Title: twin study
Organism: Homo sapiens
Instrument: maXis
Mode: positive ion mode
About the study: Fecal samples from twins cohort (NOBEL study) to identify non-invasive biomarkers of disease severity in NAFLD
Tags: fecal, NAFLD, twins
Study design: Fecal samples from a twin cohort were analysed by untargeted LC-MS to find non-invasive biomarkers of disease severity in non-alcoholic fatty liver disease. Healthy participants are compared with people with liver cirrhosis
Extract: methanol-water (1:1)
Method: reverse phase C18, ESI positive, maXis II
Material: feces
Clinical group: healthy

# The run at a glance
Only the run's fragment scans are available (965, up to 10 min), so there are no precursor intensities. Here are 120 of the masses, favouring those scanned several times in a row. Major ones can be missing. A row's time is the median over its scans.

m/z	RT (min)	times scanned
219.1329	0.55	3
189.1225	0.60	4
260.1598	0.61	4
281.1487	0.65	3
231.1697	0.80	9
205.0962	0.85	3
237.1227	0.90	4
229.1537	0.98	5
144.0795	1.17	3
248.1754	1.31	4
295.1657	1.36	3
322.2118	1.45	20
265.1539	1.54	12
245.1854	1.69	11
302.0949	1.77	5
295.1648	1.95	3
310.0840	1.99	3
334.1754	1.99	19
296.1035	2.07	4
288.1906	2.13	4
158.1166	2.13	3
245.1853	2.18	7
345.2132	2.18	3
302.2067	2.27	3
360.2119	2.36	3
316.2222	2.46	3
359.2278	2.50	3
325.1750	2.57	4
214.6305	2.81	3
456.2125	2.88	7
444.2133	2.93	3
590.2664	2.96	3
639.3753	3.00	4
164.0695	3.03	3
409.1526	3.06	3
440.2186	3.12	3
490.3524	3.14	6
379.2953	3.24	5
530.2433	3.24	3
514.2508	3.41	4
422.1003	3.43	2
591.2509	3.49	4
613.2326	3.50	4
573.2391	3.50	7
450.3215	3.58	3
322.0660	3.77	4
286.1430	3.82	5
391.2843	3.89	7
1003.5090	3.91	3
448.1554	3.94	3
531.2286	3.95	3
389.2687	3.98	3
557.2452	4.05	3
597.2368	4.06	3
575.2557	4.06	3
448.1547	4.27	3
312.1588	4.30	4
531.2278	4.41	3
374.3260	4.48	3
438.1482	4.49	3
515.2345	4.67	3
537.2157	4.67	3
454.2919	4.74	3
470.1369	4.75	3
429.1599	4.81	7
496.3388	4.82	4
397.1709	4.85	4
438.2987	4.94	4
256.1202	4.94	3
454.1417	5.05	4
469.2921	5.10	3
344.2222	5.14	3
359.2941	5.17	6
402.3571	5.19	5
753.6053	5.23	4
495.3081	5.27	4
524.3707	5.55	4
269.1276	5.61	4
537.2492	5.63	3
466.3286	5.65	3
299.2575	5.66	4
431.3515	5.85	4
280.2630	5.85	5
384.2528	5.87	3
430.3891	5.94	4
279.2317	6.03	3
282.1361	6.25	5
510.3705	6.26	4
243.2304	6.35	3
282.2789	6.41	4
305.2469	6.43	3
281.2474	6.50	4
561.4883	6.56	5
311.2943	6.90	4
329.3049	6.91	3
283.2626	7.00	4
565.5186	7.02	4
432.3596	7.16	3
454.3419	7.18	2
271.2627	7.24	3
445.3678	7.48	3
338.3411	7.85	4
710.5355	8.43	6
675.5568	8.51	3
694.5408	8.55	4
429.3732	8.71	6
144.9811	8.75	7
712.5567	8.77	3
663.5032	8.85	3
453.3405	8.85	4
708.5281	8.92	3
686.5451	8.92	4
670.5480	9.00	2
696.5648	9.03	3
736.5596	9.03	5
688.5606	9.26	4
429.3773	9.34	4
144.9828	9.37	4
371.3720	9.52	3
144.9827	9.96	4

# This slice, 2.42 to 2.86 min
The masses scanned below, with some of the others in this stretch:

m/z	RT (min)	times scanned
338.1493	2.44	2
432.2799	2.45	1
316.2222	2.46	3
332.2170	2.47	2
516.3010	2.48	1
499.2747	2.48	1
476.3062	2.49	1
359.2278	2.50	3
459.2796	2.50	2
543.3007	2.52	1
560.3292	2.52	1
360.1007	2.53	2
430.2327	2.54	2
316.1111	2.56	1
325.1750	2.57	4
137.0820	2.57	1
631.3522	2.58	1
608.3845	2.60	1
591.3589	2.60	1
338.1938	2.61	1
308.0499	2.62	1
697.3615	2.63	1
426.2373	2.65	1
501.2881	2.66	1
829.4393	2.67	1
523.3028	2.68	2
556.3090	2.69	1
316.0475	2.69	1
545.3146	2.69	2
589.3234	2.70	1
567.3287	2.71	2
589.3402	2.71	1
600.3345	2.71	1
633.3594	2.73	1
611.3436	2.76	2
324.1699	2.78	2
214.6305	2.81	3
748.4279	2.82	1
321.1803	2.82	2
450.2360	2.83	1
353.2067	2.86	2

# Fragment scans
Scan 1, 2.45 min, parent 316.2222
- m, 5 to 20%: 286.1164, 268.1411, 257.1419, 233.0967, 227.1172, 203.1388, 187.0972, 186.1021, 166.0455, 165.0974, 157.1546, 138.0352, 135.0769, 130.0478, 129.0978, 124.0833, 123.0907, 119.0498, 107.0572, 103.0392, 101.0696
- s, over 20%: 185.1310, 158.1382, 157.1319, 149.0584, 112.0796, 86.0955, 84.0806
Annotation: Ion formula probably C15H30N3O4+. (p = 0.54).
Peaks:
  203.1388 C9H19N2O3+ (loss of C6H11NO)
  187.0972 C12H13NO+•
  186.1021 C13H14O+•
  185.1310 C14H17+
  157.1319 C8H17N2O+ (loss of C7H13NO3)
  149.0584 C9H9O2+
  123.0907 C7H11N2+ (loss of C8H19NO4)
  103.0392 C4H7O3+
  101.0696 C4H9N2O+
  86.0955 C5H12N+
  84.0806 C5H10N+
Structure candidates for C15H29N3O4 [M+H]+, most likely first:
  0.15 Ile-Ala-Ile, CCC(C)C(N)C(=O)NC(C)C(=O)NC(C(=O)O)C(C)CC
  0.09 Leu-Ala-Leu, CC(C)CC(N)C(=O)NC(C)C(=O)NC(CC(C)C)C(=O)O
  0.06 Ala-Ile-Ile, CCC(C)C(NC(=O)C(NC(=O)C(C)N)C(C)CC)C(=O)O
  0.04 Ala-Ile-Leu, CCC(C)C(NC(=O)C(C)N)C(=O)NC(CC(C)C)C(=O)O
  0.04 Ile-Ala-Leu, CCC(C)C(N)C(=O)NC(C)C(=O)NC(CC(C)C)C(=O)O
  0.62 none of these

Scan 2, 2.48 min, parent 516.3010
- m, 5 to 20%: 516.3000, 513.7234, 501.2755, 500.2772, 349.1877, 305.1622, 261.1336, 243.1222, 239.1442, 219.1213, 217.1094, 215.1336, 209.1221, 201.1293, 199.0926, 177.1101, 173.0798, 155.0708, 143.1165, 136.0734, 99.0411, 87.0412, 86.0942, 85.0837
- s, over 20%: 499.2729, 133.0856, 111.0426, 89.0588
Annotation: Likely formula C22H42O12 ([M+NH4]+, ion C22H46NO12+). (p = 0.76).
Peaks:
  516.3000 C22H46NO12+ precursor
  499.2729 C22H43O12+ (loss of NH3)
  261.1336 C15H19NO3+•
  243.1222 C12H19O5+
  219.1213 C10H19O5+
  177.1101 C8H17O4+
  173.0798 C8H13O4+
  155.0708 C11H9N+•
  133.0856 C6H13O3+
  111.0426 C6H7O2+
  89.0588 C4H9O2+
Structure candidates for C22H42O12 [M+NH4]+, most likely first:
  0.46 OCCOCCOCCOCCOC1COC2C(OCCOCCOCCOCCO)COC12
  0.07 O=C(CCCCC(=O)OCCOCCOCCOCCO)OCCOCCOCCOCCO
  0.47 none of these

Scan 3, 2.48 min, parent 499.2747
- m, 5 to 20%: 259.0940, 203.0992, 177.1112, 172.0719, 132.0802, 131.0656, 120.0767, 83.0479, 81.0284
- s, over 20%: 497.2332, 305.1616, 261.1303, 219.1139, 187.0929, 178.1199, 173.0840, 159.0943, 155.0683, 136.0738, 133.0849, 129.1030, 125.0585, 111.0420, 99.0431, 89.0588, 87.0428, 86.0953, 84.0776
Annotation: Comes out with scan 2, and together they fit one molecule, C22H42O12, as [M+NH4]+ there and [M+H]+ here. Going by this scan only: By mass alone: 132.0802 C9H10N+, 89.0588 C4H9O2+, 87.0428 C4H7O2+, 86.0953 C5H12N+. Formula: undetermined. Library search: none.

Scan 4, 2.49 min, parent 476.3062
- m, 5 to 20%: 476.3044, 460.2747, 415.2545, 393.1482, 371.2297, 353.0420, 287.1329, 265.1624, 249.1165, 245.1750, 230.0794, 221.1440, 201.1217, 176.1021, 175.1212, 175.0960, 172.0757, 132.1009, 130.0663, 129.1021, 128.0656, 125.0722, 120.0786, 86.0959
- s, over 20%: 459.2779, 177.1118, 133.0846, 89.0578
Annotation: [M+NH4]+ of C20H42O11, probably decaethylene glycol, OCCOCCOCCOCCOCCOCCOCCOCCOCCOCCO. (p = 0.85). Class: Organooxygen compounds.
Peaks:
  476.3044 C20H46NO11+ precursor
  460.2747 C19H42NO11+ (loss of CH4)
  459.2779 C20H43O11+ (loss of NH3)
  371.2297 C19H33NO6+•
  287.1329 C10H23O9+ (loss of C10H23NO2)
  177.1118 C8H17O4+ (*CCOCCOCCOCCO)
  175.0960 C8H15O4+
  133.0846 C6H13O3+ (*CCOCCOCCO)
Structure candidates for C20H42O11 [M+NH4]+, most likely first:
  0.85 decaethylene glycol, OCCOCCOCCOCCOCCOCCOCCOCCOCCOCCO
  0.15 none of these

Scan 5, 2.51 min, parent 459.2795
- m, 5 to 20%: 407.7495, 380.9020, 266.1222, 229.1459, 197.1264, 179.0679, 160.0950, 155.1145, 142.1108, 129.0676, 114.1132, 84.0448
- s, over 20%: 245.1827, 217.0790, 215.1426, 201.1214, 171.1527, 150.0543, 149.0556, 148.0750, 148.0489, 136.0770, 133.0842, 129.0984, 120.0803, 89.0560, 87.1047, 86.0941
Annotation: Comes out with scan 4, and the two masses fit one molecule, C20H42O11, as [M+NH4]+ there and [M+H]+ here. Going by this scan only: By mass alone: 120.0803 C8H10N+, 84.0448 C4H6NO+. Formula: undetermined. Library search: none.

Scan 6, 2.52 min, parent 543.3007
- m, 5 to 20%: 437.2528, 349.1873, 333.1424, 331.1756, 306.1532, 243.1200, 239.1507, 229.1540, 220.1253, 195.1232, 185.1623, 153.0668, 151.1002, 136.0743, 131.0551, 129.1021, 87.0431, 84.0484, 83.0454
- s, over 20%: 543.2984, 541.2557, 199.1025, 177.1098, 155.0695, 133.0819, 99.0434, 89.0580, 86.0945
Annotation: By mass alone: 155.0695 C8H11O3+, 129.1021 C6H13N2O+, 89.0580 C4H9O2+, 87.0431 C4H7O2+. Formula: undetermined. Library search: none.

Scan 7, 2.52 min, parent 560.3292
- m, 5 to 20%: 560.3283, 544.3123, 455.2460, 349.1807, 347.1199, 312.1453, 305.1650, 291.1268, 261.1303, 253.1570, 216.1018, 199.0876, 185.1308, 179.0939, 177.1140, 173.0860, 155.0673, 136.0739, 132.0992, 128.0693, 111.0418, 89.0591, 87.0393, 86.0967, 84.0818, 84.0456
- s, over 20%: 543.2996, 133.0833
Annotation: Likely formula C24H46O13 ([M+NH4]+, ion C24H50NO13+). A better scan would help confirm this. (p = 0.86).
Peaks:
  560.3283 C24H50NO13+ precursor
  543.2996 C24H47O13+ (loss of NH3)
  455.2460 C20H39O11+ (loss of C4H11NO2)
  261.1303 C12H21O6+
  253.1570 C18H21O+
  185.1308 C14H17+
  177.1140 C11H15NO+•
  89.0591 C4H9O2+

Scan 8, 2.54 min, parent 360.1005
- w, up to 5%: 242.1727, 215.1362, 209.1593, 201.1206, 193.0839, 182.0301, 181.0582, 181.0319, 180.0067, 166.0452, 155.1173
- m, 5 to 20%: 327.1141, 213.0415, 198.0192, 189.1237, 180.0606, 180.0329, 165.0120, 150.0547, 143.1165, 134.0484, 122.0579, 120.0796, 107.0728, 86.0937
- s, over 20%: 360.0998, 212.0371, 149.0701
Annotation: Tentatively Omeprazole sulfide 5-carboxylic acid, COc1ccc2nc(SCc3ncc(C(=O)O)c(OC)c3C)[nH]c2c1 or a related isomer (C17H17N3O4S, [M+H]+). (p = 0.66).
Peaks:
  360.0998 C17H18N3O4S+ precursor
  212.0371 C9H10NO3S+ (loss of C8H8N2O)
  198.0192 C8H8NO3S+ (loss of C9H10N2O)
  193.0839 C11H13O3+ (loss of C6H5N3OS)
  189.1237 C11H15N3+•
  180.0329 C8H8N2OS+•
  150.0547 C8H8NO2+
  149.0701 C8H9N2O+
  120.0796 C8H10N+
Structure candidates for C17H17N3O4S [M+H]+, most likely first:
  0.46 Omeprazole sulfide 5-carboxylic acid, COc1ccc2nc(SCc3ncc(C(=O)O)c(OC)c3C)[nH]c2c1
  0.07 COC(=O)c1c[nH]c(CSc2nc3ccc(OC)cc3[nH]2)c(C)c1=O (in silico)
  0.47 none of these

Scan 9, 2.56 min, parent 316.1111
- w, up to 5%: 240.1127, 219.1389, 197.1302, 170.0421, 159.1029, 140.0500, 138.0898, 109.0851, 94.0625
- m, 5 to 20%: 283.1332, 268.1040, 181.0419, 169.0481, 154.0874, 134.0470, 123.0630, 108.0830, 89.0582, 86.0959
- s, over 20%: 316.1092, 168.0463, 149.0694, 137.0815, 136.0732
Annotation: [M+H]+ of C16H17N3O2S, probably Omeprazole 4-desmethylthioether, COc1ccc2nc(SCc3[nH]cc(C)c(=O)c3C)[nH]c2c1. (p = 0.89). Class: Benzimidazoles.
Peaks:
  316.1092 C16H18N3O2S+ precursor
  197.1302 C15H17+ (loss of CHN3O2S)
  181.0419 C8H9N2OS+ (*Sc1nc2ccc(OC)cc2[nH]1)
  168.0463 C8H10NOS+ (*SCc1[nH]cc(C)c(=O)c1C)
  149.0694 C8H9N2O+ (*c1nc2ccc(OC)cc2[nH]1)
  138.0898 C8H12NO+ (*Cc1[nH]cc(C)c(=O)c1C)
  137.0815 C8H11NO+•
  134.0470 C7H6N2O+•
  86.0959 C5H12N+
Structure candidates for C16H17N3O2S [M+H]+, most likely first:
  0.89 Omeprazole 4-desmethylthioether, COc1ccc2nc(SCc3[nH]cc(C)c(=O)c3C)[nH]c2c1
  0.11 none of these

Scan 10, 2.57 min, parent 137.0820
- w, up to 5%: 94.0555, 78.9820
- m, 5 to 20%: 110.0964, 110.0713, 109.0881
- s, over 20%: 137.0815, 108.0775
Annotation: Ion formula probably C6H9N4+.

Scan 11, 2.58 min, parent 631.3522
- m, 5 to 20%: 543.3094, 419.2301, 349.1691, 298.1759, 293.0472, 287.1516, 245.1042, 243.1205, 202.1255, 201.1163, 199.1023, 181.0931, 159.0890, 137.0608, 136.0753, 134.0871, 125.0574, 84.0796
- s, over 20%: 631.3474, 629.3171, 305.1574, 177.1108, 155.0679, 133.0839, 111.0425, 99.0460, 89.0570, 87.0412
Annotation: By mass alone: 136.0753 C8H10NO+, 84.0796 C5H10N+. Formula: undetermined. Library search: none.

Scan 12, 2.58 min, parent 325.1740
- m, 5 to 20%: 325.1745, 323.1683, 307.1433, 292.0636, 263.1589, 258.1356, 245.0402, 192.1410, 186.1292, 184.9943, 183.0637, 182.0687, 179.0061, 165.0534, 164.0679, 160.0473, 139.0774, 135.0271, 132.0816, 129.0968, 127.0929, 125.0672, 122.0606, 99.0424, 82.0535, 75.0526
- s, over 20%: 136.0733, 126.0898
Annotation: Ion formula probably C16H25N2O5+. A better scan would help confirm this. (p = 0.71).
Peaks:
  183.0637 C9H11O4+ (loss of C7H14N2O)
  165.0534 C9H9O3+ (loss of C7H16N2O2)
  135.0271 C4H7O5+ (loss of C12H18N2)
  126.0898 C7H12NO+ (loss of C9H13NO4)
  99.0424 C5H7O2+

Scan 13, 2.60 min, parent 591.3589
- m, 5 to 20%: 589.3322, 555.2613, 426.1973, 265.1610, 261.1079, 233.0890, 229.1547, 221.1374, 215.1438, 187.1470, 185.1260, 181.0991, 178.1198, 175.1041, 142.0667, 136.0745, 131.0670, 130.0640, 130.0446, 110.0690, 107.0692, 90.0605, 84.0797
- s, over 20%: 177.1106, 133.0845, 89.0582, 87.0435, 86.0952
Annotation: By mass alone: 130.0640 C9H8N+, 107.0692 C4H11O3+, 89.0582 C4H9O2+, 87.0435 C4H7O2+, 86.0952 C5H12N+, 84.0797 C5H10N+. Formula: undetermined. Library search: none.

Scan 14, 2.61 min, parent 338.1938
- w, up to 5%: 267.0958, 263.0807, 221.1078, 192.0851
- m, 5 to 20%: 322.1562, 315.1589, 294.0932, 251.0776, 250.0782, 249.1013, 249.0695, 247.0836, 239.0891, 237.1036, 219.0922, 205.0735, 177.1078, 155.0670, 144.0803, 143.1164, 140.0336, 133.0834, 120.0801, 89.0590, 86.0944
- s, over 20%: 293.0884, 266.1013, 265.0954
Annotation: By mass alone: 144.0803 C10H10N+, 140.0336 C6H6NO3+, 120.0801 C8H10N+, 89.0590 C4H9O2+. Formula: undetermined. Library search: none.

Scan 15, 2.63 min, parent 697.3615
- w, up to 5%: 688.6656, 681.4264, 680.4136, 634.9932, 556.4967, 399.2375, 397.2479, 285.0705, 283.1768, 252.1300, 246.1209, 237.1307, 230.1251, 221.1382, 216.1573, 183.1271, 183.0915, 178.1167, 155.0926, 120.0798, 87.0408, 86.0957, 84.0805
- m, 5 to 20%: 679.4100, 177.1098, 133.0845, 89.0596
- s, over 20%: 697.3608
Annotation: By mass alone: 120.0798 C8H10N+, 89.0596 C4H9O2+, 86.0957 C5H12N+, 84.0805 C5H10N+. Formula: undetermined. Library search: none.

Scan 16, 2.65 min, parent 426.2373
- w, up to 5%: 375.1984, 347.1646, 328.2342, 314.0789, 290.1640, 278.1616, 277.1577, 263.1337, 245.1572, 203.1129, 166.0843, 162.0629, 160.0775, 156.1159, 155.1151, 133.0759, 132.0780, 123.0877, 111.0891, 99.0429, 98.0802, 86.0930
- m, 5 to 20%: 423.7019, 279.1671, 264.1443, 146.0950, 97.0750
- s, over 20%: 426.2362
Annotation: Ion formula probably C24H32N3O4+. (p = 0.59).
Peaks:
  426.2362 C24H32N3O4+ precursor
  328.2342 C20H30N3O+ (loss of C4H2O3)
  290.1640 C19H20N3+ (loss of C5H12O4)
  279.1671 C15H23N2O3+ (loss of C9H9NO)
  278.1616 C18H20N3+ (loss of C6H12O4)
  277.1577 C20H21O+ (loss of C4H11N3O3)
  264.1443 C14H20N2O3+•
  166.0843 C9H12NO2+
  146.0950 C10H12N+
  133.0759 C8H9N2+
  99.0429 C5H7O2+
  97.0750 C5H9N2+

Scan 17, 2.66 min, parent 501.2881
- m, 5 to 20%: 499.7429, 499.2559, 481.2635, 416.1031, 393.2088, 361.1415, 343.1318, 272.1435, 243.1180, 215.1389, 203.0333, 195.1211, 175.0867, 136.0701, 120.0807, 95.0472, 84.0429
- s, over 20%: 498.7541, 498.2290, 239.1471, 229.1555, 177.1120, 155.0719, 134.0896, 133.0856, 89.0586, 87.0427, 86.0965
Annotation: By mass alone: 133.0856 C6H13O3+, 120.0807 C8H10N+, 89.0586 C4H9O2+, 87.0427 C4H7O2+, 86.0965 C5H12N+, 84.0429 C4H6NO+. Formula: undetermined. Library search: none.

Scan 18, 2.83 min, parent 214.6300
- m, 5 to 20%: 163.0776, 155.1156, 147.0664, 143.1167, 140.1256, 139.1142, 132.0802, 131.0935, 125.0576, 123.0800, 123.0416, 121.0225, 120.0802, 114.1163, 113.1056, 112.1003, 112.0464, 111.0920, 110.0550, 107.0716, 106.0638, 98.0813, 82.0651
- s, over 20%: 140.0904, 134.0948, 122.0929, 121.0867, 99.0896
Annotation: Formula: undetermined. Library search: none.

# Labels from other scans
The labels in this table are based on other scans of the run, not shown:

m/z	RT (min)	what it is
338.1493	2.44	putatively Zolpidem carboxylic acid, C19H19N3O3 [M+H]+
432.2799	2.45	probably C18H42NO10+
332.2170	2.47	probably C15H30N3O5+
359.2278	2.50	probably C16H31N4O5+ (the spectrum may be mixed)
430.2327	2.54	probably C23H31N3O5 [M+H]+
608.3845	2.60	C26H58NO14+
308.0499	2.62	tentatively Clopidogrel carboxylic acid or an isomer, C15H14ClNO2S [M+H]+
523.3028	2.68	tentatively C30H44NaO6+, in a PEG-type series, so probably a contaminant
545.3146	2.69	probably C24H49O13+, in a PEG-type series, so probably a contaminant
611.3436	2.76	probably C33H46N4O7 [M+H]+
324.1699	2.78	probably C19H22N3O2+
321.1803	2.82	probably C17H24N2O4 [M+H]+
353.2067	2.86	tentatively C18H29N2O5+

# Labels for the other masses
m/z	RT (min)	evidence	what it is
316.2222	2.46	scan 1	tentatively C15H30N3O4+
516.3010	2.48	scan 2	probably C22H42O12 [M+NH4]+
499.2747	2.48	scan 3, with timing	probably [M+H]+ of the molecule that gives 516.3010 (C22H42O12)
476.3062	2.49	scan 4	likely decaethylene glycol, C20H42O11 [M+NH4]+, usually a lab contaminant
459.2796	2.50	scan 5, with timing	probably [M+H]+ of the molecule that gives 476.3062 (likely decaethylene glycol), usually a lab contaminant
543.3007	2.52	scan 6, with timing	probably [M+H]+ of the molecule that gives 560.3292 (C24H46O13)
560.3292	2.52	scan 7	probably C24H46O13 [M+NH4]+
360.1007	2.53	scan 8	tentatively Omeprazole sulfide 5-carboxylic acid or an isomer, C17H17N3O4S [M+H]+
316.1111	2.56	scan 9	likely Omeprazole 4-desmethylthioether, C16H17N3O2S [M+H]+
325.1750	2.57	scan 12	tentatively C16H25N2O5+
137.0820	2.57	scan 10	tentatively C6H9N4+
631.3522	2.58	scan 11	unknown
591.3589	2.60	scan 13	unknown
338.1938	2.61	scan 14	unknown
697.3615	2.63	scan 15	unknown
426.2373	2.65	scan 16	tentatively C24H32N3O4+
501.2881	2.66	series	probably an ethoxylated polymer, in a series 44.026 Da apart in neutral mass
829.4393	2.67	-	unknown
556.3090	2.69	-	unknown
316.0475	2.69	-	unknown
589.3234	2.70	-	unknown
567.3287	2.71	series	probably an ethoxylated polymer, in a series 44.026 Da apart in neutral mass
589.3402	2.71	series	probably an ethoxylated polymer, in a series 44.026 Da apart in neutral mass
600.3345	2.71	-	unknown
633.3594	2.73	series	probably an ethoxylated polymer, in a series 44.026 Da apart in neutral mass
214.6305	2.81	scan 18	unknown
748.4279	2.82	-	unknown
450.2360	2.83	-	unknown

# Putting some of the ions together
- At 2.48 min, 2 masses probably come from one molecule, C22H42O12: 516.3010 [M+NH4]+ and 499.2747 [M+H]+.
- At 2.49 min, 2 masses probably come from one molecule, likely decaethylene glycol (C20H42O11), usually a lab contaminant: 476.3062 [M+NH4]+ and 459.2796 [M+H]+.
- At 2.52 min, 2 masses probably come from one molecule, C24H46O13: 560.3292 [M+NH4]+ and 543.3007 [M+H]+.